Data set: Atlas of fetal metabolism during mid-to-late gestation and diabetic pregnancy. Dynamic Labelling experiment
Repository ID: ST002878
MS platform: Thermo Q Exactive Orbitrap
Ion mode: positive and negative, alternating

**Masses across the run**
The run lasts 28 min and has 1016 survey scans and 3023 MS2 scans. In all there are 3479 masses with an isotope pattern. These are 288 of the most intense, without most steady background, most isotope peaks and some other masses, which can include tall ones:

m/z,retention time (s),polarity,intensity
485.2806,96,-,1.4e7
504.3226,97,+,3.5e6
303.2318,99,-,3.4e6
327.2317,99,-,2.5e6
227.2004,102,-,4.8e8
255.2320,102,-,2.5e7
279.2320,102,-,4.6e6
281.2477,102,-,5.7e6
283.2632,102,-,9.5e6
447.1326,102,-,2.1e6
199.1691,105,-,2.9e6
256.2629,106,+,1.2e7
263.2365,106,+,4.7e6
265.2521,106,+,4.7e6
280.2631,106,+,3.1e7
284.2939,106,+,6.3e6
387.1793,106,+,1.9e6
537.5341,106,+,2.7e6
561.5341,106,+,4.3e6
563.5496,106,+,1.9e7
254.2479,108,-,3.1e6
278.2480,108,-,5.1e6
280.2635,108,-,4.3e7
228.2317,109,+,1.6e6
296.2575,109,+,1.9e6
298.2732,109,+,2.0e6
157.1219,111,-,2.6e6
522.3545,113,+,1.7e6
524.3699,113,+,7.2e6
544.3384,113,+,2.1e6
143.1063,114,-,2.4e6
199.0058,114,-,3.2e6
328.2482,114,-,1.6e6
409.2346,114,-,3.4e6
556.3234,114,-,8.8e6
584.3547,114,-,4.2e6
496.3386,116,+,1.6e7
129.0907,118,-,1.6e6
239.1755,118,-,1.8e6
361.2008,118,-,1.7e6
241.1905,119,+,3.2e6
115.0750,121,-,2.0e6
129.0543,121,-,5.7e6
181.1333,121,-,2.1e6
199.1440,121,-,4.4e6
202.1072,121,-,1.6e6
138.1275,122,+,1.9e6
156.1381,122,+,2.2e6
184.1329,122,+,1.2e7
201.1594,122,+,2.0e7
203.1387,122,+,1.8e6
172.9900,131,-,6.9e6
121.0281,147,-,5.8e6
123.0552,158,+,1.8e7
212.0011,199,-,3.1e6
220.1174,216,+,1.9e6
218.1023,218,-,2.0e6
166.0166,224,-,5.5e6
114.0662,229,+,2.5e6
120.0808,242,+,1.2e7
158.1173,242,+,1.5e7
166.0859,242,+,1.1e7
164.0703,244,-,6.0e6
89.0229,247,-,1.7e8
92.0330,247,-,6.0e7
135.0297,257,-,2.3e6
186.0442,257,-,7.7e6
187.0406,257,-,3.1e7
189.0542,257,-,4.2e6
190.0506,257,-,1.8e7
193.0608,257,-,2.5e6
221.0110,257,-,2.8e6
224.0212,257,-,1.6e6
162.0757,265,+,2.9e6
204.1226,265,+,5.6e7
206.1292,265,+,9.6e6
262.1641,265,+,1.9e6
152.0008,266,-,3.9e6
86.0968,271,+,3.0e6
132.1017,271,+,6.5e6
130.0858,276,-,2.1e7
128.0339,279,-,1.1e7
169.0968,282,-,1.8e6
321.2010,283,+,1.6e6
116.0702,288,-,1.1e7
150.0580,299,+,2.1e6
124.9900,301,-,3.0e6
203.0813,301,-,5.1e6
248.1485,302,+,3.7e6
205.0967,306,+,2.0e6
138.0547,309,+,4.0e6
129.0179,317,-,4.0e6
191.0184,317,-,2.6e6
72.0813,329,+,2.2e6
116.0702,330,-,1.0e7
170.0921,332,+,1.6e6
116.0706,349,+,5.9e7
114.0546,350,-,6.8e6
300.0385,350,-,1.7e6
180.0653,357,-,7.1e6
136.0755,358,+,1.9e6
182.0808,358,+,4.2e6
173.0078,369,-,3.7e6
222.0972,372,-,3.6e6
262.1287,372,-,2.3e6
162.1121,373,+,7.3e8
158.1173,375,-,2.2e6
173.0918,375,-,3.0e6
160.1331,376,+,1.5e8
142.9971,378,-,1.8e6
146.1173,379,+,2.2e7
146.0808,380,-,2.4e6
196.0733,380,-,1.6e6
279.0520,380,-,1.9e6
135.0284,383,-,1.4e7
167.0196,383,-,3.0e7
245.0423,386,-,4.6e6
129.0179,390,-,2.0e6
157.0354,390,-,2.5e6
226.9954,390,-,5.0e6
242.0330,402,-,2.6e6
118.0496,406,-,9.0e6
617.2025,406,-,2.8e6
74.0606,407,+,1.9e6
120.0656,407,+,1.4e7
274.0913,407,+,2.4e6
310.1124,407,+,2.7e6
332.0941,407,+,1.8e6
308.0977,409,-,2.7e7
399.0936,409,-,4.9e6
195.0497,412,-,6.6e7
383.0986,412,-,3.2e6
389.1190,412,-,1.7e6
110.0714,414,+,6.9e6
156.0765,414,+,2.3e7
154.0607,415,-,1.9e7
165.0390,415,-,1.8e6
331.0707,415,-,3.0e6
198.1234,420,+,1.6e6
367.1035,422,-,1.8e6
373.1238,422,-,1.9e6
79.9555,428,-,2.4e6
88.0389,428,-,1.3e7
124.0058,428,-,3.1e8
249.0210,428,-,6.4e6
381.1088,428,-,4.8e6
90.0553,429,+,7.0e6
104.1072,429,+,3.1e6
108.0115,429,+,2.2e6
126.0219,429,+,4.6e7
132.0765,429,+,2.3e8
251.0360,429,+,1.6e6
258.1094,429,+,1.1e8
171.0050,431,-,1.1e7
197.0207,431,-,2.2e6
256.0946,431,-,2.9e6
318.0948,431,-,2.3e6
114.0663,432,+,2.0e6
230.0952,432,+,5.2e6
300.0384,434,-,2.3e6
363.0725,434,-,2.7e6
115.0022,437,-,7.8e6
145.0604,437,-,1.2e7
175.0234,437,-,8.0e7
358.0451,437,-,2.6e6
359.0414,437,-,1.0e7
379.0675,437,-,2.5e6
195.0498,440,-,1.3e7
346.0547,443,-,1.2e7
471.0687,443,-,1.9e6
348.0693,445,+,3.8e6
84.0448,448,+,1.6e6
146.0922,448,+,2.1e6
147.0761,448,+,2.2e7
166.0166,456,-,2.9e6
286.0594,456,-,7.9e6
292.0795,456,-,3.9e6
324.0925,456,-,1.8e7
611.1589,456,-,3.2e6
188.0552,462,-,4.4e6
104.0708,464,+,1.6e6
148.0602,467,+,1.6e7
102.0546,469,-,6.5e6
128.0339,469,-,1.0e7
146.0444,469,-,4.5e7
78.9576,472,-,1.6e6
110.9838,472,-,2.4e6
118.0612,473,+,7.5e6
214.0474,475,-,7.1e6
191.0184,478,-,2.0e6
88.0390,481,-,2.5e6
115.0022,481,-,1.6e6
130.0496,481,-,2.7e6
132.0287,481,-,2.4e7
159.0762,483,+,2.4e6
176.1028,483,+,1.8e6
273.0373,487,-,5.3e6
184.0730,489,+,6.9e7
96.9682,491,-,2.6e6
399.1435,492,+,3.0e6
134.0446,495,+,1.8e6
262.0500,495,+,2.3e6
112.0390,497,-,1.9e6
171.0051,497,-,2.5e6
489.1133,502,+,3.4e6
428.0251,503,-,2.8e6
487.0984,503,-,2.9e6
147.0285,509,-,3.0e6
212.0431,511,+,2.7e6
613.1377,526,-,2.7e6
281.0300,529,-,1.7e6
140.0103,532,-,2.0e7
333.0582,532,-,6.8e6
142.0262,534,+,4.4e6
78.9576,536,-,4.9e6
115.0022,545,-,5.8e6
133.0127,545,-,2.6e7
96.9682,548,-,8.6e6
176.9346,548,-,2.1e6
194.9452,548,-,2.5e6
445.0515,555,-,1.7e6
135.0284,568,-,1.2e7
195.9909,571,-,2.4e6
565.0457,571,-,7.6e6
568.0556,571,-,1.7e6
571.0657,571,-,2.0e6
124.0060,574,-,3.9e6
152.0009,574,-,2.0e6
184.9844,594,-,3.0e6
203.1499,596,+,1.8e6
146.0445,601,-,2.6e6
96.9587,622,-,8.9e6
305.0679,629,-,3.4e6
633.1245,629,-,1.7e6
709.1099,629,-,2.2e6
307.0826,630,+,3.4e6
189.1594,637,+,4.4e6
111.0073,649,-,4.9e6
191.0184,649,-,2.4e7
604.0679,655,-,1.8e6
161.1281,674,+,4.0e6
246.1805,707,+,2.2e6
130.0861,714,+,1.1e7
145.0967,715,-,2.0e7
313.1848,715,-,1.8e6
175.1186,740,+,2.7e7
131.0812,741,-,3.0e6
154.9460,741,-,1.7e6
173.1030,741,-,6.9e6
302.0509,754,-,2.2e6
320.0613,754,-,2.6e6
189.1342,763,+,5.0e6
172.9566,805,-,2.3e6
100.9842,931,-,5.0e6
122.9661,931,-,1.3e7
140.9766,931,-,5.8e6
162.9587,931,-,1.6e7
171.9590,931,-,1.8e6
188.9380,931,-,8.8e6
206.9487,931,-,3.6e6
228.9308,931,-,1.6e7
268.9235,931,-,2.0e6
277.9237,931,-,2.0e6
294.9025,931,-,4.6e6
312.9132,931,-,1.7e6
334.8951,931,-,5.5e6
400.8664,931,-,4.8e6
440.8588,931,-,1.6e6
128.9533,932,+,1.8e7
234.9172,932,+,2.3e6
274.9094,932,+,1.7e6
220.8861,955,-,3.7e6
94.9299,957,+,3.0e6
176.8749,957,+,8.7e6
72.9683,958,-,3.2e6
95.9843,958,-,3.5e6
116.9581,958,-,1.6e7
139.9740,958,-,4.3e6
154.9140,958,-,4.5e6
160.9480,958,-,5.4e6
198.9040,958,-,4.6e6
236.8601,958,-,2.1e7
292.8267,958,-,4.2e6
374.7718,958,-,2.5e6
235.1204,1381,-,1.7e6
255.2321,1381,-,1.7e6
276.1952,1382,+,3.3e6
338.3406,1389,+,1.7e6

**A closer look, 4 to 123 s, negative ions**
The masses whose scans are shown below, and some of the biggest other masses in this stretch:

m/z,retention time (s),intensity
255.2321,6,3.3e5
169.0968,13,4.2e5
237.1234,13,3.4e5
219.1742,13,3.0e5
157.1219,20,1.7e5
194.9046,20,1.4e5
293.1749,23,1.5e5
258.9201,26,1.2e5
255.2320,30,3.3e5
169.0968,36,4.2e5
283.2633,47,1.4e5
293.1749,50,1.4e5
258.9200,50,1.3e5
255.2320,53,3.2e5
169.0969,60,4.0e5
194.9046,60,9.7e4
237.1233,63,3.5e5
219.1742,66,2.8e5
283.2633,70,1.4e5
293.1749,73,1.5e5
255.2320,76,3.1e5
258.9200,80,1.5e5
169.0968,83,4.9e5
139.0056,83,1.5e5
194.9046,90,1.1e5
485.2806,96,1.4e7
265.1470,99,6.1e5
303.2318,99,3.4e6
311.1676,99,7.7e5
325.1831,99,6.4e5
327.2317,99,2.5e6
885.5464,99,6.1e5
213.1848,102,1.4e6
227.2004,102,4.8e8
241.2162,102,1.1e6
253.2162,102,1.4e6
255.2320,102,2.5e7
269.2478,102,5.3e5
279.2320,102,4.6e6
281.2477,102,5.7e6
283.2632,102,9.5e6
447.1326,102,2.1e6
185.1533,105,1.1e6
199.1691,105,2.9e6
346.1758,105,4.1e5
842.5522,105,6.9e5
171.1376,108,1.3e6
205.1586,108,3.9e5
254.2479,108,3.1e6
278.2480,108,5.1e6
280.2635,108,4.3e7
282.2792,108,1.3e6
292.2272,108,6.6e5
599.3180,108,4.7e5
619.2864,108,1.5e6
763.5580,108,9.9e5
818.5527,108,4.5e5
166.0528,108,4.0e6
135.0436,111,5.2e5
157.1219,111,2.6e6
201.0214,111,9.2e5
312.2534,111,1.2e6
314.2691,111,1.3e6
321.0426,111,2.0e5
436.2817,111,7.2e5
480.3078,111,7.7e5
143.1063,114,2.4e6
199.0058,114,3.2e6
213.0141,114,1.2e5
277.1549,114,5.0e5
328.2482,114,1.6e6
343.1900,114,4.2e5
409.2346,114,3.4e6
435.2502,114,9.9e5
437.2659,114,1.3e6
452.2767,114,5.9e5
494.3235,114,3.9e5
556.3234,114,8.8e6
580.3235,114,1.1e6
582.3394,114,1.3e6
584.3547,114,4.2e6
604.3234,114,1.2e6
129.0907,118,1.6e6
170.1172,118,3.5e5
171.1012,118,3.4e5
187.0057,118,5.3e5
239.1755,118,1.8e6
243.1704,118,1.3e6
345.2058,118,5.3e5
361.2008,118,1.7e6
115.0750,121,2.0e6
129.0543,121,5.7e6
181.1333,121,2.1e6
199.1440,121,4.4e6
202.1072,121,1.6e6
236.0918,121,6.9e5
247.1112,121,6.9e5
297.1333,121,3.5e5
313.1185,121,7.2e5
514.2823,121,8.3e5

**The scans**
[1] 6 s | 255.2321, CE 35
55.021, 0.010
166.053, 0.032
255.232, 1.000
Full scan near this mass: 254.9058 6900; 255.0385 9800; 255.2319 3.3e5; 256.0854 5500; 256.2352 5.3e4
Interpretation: Ion formula C16H31O2-; adduct and structure open. A better scan would help confirm this.

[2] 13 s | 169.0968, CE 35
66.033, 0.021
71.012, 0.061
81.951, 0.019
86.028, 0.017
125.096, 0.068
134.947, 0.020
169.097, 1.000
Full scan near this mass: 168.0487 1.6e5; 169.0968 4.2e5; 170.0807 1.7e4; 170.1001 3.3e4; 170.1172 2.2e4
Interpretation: Ion formula C8H13N2O2-; adduct and structure open. A better scan would help confirm this.

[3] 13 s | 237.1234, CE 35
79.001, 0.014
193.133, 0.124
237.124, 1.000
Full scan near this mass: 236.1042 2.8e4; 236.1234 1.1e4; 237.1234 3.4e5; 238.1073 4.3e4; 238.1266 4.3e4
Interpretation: Tentative composition C12H17N2O3-. A better scan would help confirm this.

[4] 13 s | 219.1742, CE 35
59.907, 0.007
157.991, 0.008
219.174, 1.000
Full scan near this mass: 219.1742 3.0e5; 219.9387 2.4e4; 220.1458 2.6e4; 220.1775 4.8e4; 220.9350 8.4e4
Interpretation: Ion formula C15H23O-; adduct and structure open. A better scan would help confirm this.

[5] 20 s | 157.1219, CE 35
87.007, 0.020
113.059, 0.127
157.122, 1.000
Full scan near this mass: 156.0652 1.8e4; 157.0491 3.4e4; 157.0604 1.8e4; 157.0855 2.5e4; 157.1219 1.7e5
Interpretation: Tentative composition C9H17O2-. A better scan would help confirm this.

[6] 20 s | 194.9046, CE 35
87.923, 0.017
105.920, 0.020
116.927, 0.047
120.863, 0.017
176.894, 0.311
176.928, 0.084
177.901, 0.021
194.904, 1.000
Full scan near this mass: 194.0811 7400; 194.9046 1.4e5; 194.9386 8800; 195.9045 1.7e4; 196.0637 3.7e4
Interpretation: Likely inorganic or metal-containing ion.

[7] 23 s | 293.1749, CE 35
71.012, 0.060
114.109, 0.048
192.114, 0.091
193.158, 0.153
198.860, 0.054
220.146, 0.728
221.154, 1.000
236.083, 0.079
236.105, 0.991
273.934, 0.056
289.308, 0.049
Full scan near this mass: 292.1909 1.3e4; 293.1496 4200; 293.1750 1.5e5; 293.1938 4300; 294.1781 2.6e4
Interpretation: Likely CC(C)(C)C1=CC(O)(CCC(=O)O)C=C(C(C)(C)C)C1=O or a close isomer (C17H26O4, [M-H]-). Class: Prenol lipids.
Candidates for C17H26O4 [M-H]-, with the chance of each: CC(C)(C)C1=CC(O)(CCC(=O)O)C=C(C(C)(C)C)C1=O 0.43 | other 0.57
Assigned peaks: 220.146: C14H20O2-• | 221.154: C14H21O2- | 236.105: C13H16O4-•

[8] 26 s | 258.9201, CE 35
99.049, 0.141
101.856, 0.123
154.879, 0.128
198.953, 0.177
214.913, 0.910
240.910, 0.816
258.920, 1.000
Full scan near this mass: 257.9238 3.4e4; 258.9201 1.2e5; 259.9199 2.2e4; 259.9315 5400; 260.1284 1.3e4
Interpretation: Likely inorganic or metal-containing ion.

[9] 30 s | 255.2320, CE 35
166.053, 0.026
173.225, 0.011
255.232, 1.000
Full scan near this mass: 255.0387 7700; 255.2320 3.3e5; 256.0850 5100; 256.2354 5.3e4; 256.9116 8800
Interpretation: Ion formula C16H31O2-; adduct and structure open. A better scan would help confirm this.

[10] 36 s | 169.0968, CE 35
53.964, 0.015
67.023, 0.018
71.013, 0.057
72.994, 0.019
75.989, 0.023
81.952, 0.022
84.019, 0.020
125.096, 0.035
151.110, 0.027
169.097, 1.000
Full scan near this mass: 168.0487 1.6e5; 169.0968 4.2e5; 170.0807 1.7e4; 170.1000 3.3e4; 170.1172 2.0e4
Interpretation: Tentative composition C8H13N2O2-. The call may need more than this one scan.

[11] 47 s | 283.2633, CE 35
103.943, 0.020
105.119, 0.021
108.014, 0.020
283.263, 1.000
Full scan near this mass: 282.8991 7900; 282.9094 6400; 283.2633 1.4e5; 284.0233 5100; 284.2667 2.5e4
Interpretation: Ion formula C18H35O2-; adduct and structure open.

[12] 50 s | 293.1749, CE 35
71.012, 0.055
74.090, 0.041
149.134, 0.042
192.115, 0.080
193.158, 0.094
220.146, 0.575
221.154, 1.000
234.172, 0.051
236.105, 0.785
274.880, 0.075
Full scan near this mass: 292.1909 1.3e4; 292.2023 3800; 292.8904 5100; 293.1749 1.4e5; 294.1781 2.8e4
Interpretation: Tentatively CC(C)(C)C1=CC(O)(CCC(=O)O)C=C(C(C)(C)C)C1=O or a related isomer (C17H26O4, [M-H]-). Class: Prenol lipids.
Candidates for C17H26O4 [M-H]-, with the chance of each: CC(C)(C)C1=CC(O)(CCC(=O)O)C=C(C(C)(C)C)C1=O 0.34 | 2-(3,5-ditert-butyl-4-hydroxyphenoxy)propanoic acid, CC(Oc1cc(C(C)(C)C)c(O)c(C(C)(C)C)c1)C(=O)O 0.10 | other 0.56
Assigned peaks: 149.134: C11H17- | 221.154: C14H21O2- | 236.105: C13H16O4-•

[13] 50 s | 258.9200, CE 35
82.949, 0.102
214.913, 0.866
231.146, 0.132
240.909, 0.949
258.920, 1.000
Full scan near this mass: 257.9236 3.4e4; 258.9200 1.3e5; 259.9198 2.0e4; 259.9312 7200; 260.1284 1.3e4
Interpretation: Likely inorganic or metal-containing ion.

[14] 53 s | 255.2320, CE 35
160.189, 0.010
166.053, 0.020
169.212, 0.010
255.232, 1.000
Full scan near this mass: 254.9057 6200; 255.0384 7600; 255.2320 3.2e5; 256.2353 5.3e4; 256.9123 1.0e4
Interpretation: Ion formula C16H31O2-; adduct and structure open.

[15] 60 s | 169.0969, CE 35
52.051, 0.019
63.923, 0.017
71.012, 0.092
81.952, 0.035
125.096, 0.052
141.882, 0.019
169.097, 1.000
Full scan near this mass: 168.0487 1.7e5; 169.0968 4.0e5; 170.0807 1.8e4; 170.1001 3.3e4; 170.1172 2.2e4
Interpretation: Tentative composition C8H13N2O2-. The call may need more than this one scan.

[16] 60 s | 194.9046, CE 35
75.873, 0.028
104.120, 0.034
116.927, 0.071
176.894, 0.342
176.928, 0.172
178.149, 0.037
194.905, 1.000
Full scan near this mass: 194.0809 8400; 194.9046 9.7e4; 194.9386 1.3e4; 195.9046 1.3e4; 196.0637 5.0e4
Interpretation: Likely inorganic or metal-containing ion.

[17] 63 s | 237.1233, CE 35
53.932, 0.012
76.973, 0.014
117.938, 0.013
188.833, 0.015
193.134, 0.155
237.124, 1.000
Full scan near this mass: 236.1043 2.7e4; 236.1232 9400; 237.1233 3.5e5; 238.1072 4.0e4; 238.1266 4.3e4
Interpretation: Ion formula C12H17N2O3-; adduct and structure open. A better scan would help confirm this.

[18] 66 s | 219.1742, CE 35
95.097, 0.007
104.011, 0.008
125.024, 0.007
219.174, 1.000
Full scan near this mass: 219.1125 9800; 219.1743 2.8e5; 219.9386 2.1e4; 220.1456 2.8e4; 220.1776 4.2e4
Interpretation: Tentative composition C15H23O-.

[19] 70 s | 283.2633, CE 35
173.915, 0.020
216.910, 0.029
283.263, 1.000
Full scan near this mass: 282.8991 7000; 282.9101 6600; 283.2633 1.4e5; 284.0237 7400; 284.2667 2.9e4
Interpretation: Ion formula C18H35O2-; adduct and structure open. A better scan would help confirm this.

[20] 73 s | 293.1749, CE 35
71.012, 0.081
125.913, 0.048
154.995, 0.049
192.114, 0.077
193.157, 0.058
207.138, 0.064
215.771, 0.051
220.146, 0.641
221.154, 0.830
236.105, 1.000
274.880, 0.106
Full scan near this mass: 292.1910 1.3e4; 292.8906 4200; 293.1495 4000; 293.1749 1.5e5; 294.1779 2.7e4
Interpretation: Tentatively CC(C)(C)C1=CC(O)(CCC(=O)O)C=C(C(C)(C)C)C1=O or a related isomer (C17H26O4, [M-H]-). Class: Prenol lipids.
Candidates for C17H26O4 [M-H]-, with the chance of each: CC(C)(C)C1=CC(O)(CCC(=O)O)C=C(C(C)(C)C)C1=O 0.34 | 2-(3,5-ditert-butyl-4-hydroxyphenoxy)propanoic acid, CC(Oc1cc(C(C)(C)C)c(O)c(C(C)(C)C)c1)C(=O)O 0.10 | other 0.56
Assigned peaks: 220.146: C14H20O2-• | 221.154: C14H21O2- | 236.105: C13H16O4-•

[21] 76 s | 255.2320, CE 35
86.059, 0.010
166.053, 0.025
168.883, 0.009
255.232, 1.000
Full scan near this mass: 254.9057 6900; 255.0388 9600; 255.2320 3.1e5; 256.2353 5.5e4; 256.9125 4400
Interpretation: Tentative composition C16H31O2-.

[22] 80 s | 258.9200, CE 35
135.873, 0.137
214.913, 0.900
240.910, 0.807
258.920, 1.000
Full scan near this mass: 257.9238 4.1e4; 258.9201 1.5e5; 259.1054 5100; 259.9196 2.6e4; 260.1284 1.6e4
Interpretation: Likely inorganic or metal-containing ion. A better scan would help confirm this.

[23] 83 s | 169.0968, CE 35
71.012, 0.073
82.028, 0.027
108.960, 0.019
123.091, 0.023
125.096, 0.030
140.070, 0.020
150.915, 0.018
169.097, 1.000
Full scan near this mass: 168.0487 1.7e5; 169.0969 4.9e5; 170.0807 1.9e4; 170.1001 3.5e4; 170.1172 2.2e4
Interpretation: Ion formula C8H13N2O2-; adduct and structure open. A better scan would help confirm this.

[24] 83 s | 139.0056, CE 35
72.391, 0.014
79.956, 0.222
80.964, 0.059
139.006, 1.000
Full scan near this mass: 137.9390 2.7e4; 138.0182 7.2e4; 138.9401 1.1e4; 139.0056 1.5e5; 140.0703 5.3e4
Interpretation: Likely inorganic or metal-containing ion. A better scan would help confirm this.

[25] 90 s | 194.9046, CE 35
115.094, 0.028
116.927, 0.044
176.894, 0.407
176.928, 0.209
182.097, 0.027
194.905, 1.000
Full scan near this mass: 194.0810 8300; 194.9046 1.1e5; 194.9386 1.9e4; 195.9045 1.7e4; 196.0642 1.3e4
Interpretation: Likely inorganic or metal-containing ion. A better scan would help confirm this.

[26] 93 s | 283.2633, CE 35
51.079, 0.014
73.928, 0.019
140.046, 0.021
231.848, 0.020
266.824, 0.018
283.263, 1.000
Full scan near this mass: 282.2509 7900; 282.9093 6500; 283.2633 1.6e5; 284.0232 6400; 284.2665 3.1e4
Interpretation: Ion formula C18H35O2-; adduct and structure open.

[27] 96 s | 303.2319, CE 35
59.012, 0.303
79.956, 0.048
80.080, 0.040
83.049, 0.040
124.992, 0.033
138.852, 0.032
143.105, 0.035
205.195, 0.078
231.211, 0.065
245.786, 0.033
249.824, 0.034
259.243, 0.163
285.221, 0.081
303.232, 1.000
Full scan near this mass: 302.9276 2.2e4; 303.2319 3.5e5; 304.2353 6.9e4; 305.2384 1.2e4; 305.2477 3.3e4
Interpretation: Ion formula C20H31O2-; adduct and structure open. A better scan would help confirm this.

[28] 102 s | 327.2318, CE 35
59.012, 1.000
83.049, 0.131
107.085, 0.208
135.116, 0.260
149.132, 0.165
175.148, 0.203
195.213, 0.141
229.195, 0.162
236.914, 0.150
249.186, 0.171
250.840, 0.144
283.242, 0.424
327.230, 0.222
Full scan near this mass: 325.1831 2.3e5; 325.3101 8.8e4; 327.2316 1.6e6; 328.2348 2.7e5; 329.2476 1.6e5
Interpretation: Ion formula C22H31O2-; adduct and structure open. A better scan would help confirm this.

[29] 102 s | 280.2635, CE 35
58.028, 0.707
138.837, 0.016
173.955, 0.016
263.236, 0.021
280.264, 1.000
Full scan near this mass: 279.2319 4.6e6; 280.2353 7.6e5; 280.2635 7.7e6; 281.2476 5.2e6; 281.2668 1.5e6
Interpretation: Tentative composition C18H34NO-.

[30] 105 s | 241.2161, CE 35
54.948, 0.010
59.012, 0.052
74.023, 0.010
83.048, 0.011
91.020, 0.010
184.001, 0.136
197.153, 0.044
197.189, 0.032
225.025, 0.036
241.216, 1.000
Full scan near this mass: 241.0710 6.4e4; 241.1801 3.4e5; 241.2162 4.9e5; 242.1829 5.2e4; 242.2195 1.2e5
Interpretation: Tentative composition C15H29O2-.

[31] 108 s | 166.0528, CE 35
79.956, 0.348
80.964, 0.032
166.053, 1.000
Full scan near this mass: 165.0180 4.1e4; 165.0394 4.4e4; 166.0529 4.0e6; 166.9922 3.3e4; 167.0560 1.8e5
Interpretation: Likely inorganic or metal-containing ion. A better scan would help confirm this.

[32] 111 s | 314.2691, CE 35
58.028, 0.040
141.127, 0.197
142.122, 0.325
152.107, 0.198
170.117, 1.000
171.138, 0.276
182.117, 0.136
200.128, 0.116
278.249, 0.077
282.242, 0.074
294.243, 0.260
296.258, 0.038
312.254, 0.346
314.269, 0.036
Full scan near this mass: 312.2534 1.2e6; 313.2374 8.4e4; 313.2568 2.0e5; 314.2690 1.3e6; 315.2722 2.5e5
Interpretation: Ion formula C18H36NO3-; adduct and structure open.

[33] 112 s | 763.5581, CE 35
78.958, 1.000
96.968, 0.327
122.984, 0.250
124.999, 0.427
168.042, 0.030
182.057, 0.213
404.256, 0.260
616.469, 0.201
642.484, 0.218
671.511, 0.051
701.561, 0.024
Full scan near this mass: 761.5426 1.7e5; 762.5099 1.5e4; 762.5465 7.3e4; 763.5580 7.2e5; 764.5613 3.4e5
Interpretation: Tentative composition C40H80N2O9P-.

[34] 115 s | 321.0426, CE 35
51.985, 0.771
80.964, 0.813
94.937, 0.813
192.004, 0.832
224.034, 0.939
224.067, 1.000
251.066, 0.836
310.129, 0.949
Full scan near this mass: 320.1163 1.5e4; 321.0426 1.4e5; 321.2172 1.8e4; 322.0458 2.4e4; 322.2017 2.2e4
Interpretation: Tentative composition C15H13O6S-. A better scan would help confirm this. Much of the strong signal is not assigned to this ion.

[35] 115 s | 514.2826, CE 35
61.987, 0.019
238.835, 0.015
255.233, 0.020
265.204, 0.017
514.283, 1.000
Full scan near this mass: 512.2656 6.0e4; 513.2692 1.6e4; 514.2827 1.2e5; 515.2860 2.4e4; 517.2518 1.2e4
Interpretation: Tentative composition C26H44NO7S-.
Assigned peaks: 255.233: C16H31O2- | 265.204: C13H29O5- | 514.283: precursor

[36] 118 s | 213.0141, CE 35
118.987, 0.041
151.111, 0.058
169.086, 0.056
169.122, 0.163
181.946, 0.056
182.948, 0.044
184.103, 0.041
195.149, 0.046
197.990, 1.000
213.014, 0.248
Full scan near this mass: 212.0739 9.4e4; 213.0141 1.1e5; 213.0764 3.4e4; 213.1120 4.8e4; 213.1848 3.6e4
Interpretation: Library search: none. Candidate ion formulas, none certain: C10H10ClOS- 0.13. The spectrum may be mixed.

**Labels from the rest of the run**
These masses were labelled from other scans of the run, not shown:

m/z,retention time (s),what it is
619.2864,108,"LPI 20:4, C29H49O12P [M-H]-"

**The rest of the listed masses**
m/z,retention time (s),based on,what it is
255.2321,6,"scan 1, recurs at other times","probably C16H31O2- (perhaps background, or a peak's tail)"
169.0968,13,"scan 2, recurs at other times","probably C8H13N2O2- (perhaps background, or a peak's tail)"
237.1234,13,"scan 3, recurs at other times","tentatively C12H17N2O3- (perhaps background, or a peak's tail)"
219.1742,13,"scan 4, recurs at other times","probably C15H23O- (perhaps background, or a peak's tail)"
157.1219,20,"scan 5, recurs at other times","tentatively C9H17O2- (perhaps background, or a peak's tail)"
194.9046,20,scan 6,probably an inorganic or metal-containing ion
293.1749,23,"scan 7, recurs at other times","likely CC(C)(C)C1=CC(O)(CCC(=O)O)C=C(C(C)(C)C)C1=O or an isomer, C17H26O4 [M-H]-, usually a lab contaminant (perhaps background, or a peak's tail)"
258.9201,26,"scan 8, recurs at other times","probably an inorganic or metal-containing ion (perhaps background, or a peak's tail)"
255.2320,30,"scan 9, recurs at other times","probably C16H31O2- (perhaps background, or a peak's tail)"
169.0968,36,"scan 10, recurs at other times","tentatively C8H13N2O2- (perhaps background, or a peak's tail)"
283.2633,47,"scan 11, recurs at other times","probably C18H35O2- (perhaps background, or a peak's tail)"
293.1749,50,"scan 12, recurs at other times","tentatively CC(C)(C)C1=CC(O)(CCC(=O)O)C=C(C(C)(C)C)C1=O or an isomer, C17H26O4 [M-H]-, usually a lab contaminant (perhaps background, or a peak's tail)"
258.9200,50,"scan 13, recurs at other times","probably an inorganic or metal-containing ion (perhaps background, or a peak's tail)"
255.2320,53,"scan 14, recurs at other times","probably C16H31O2- (perhaps background, or a peak's tail)"
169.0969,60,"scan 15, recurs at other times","tentatively C8H13N2O2- (perhaps background, or a peak's tail)"
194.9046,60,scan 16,probably an inorganic or metal-containing ion
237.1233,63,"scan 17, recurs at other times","probably C12H17N2O3- (perhaps background, or a peak's tail)"
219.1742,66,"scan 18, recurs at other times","tentatively C15H23O- (perhaps background, or a peak's tail)"
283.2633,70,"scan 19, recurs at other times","probably C18H35O2- (perhaps background, or a peak's tail)"
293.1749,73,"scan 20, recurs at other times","tentatively CC(C)(C)C1=CC(O)(CCC(=O)O)C=C(C(C)(C)C)C1=O or an isomer, C17H26O4 [M-H]-, usually a lab contaminant (perhaps background, or a peak's tail)"
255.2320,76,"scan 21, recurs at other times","tentatively C16H31O2- (perhaps background, or a peak's tail)"
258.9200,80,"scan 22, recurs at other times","probably an inorganic or metal-containing ion (perhaps background, or a peak's tail)"
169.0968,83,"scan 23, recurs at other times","probably C8H13N2O2- (perhaps background, or a peak's tail)"
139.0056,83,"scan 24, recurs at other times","probably an inorganic or metal-containing ion (perhaps background, or a peak's tail)"
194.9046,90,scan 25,probably an inorganic or metal-containing ion
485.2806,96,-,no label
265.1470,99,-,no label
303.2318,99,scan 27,probably C20H31O2-
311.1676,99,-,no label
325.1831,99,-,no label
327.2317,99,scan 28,probably C22H31O2-
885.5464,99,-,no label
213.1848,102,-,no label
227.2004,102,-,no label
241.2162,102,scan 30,tentatively C15H29O2-
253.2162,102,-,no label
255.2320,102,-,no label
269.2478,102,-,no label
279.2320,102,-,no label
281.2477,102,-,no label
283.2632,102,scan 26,probably C18H35O2-
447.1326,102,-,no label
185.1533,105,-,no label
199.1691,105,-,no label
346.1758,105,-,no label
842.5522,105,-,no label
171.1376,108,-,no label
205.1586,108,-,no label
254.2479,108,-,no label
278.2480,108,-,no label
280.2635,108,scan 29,tentatively C18H34NO-
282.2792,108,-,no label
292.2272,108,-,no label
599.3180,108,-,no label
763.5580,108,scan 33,tentatively C40H80N2O9P-
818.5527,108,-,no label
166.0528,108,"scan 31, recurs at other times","probably an inorganic or metal-containing ion (perhaps background, or a peak's tail)"
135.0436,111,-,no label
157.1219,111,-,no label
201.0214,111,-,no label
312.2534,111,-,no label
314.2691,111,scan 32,probably C18H36NO3-
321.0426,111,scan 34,tentatively C15H13O6S- (the spectrum may be mixed)
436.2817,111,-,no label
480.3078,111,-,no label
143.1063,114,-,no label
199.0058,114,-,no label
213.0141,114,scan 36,no label
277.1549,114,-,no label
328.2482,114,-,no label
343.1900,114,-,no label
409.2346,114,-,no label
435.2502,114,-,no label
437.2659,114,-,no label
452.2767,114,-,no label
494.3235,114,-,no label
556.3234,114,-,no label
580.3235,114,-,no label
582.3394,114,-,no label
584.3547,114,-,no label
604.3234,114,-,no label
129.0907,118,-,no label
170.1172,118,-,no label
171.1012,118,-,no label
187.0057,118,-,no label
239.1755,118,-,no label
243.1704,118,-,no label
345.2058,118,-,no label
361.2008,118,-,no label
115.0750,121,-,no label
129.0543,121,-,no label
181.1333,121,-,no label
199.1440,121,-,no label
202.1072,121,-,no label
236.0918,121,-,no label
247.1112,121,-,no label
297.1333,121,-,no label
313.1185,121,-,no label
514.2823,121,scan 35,tentatively C26H44NO7S-